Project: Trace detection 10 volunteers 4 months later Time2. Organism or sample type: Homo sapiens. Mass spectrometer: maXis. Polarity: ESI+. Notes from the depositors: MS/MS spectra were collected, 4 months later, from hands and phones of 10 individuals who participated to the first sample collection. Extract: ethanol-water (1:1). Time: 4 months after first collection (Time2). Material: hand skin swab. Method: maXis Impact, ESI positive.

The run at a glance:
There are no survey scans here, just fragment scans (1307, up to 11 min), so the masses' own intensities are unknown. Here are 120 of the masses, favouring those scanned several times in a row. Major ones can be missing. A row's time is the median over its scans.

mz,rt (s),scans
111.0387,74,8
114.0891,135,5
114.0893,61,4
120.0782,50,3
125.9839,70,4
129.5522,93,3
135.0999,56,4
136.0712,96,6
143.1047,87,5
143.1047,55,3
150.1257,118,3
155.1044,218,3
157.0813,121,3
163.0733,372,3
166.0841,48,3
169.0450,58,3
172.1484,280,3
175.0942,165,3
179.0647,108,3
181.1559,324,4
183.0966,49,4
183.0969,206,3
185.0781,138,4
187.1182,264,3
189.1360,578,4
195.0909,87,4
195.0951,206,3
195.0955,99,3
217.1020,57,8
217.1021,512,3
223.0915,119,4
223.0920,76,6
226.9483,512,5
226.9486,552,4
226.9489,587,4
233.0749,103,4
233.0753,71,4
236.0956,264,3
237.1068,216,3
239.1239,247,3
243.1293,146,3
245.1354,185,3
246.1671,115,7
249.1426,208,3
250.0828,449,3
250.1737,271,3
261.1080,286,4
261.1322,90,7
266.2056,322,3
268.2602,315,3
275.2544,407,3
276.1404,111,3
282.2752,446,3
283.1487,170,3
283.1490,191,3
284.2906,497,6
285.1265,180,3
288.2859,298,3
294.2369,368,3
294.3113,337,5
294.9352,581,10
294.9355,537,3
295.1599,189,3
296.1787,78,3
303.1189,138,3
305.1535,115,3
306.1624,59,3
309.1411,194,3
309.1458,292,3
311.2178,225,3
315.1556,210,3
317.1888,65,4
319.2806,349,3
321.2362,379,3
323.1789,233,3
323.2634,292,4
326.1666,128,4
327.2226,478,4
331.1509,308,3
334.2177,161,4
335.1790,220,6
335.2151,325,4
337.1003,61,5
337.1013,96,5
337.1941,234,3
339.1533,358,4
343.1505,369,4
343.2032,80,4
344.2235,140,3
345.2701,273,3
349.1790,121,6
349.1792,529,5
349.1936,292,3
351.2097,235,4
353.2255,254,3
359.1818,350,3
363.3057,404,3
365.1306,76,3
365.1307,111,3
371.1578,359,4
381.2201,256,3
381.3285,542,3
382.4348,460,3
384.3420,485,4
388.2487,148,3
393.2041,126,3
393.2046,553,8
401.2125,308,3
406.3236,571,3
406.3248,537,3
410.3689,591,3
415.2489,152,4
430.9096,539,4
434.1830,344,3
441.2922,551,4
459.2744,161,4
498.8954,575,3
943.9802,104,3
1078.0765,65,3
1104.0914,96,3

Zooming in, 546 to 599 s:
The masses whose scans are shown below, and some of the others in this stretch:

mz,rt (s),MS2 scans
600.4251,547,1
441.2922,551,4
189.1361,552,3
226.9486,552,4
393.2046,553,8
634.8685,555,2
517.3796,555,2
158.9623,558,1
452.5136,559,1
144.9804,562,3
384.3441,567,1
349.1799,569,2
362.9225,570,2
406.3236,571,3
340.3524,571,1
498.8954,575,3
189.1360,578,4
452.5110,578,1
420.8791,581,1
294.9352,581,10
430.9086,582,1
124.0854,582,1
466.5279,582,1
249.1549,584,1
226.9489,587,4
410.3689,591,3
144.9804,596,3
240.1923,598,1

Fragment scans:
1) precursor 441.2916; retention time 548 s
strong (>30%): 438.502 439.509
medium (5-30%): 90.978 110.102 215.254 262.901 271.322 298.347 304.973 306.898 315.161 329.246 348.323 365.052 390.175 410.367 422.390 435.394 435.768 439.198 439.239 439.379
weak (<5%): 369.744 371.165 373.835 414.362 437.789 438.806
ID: Best ion formula, uncertain: C26H42NaO4+. Another ion of the same compound would help confirm this. Some main peaks are unassigned, so the spectrum may be mixed.

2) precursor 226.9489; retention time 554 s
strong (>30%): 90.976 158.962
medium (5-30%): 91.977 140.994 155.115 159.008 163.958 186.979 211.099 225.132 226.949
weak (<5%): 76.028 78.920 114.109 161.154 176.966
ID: Reads as salt cluster ion. A better scan would help confirm this. (p = 0.87)

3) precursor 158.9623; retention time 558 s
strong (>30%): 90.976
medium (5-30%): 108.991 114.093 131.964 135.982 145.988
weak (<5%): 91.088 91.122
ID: Reads as salt cluster ion. (p = 0.80)

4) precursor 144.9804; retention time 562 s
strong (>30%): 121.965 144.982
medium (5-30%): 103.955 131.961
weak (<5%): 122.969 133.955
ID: Reads as inorganic or metal-containing ion. (p = 0.80)

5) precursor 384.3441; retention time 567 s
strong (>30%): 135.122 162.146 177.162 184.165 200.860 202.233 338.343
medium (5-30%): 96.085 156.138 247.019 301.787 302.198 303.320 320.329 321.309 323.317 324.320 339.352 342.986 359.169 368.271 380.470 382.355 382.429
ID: Best ion formula, uncertain: C23H46NO3+. A better scan would help confirm this. Some main peaks are unassigned, so the spectrum may be mixed.

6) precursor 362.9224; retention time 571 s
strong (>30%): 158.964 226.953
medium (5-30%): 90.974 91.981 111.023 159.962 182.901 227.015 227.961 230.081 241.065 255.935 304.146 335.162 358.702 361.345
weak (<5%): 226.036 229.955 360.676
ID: Reads as inorganic or metal-containing ion. (p = 0.80)

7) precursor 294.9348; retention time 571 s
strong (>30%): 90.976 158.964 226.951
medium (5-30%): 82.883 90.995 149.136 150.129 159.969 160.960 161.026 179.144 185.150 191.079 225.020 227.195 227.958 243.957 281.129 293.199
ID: Reads as inorganic or metal-containing ion. (p = 0.80)

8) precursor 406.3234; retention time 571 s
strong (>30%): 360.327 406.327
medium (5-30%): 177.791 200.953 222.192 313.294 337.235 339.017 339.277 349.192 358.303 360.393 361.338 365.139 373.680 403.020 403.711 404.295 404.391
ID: Best ion formula, uncertain: C23H45NNaO3+. Another ion of the same compound would help confirm this.

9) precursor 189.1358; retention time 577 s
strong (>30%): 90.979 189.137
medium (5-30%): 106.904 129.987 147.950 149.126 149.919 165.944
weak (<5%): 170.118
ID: Best ion formula, uncertain: C12H17N2+. A better scan would help confirm this.

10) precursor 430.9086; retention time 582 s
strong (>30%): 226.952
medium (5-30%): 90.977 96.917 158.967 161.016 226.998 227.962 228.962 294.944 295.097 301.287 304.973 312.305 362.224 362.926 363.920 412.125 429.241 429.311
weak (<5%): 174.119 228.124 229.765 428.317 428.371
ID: Reads as inorganic or metal-containing ion. A better scan would help confirm this. (p = 0.74)

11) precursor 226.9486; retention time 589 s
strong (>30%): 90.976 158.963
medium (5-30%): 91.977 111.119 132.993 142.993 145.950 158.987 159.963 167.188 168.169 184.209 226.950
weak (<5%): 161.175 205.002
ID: Reads as salt cluster ion. A better scan would help confirm this. (p = 0.90)

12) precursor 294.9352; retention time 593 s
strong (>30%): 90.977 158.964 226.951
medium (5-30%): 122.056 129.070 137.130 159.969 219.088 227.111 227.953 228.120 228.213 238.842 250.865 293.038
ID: Reads as inorganic or metal-containing ion. (p = 0.80)

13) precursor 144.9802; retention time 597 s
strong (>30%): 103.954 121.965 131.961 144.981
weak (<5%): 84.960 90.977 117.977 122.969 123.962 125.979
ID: Reads as inorganic or metal-containing ion. (p = 0.80)

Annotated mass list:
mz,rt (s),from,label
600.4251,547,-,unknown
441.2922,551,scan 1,tentatively C26H42NaO4+ (the spectrum may be mixed)
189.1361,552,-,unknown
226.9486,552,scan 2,probably a salt cluster ion
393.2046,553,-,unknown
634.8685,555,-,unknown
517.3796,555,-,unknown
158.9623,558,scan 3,probably a salt cluster ion
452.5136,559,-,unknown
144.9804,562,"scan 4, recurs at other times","probably an inorganic or metal-containing ion (perhaps background, or a peak's tail)"
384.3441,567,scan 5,tentatively C23H46NO3+ (the spectrum may be mixed)
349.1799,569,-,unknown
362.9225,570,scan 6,probably an inorganic or metal-containing ion
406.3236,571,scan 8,tentatively C23H45NNaO3+
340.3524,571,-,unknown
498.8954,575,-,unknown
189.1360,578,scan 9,tentatively C12H17N2+
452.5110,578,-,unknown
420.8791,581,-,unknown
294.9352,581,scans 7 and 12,probably an inorganic or metal-containing ion
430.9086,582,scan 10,probably an inorganic or metal-containing ion
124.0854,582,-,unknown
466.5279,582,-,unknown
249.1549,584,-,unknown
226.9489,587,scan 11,probably a salt cluster ion
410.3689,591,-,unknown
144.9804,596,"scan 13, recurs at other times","probably an inorganic or metal-containing ion (perhaps background, or a peak's tail)"
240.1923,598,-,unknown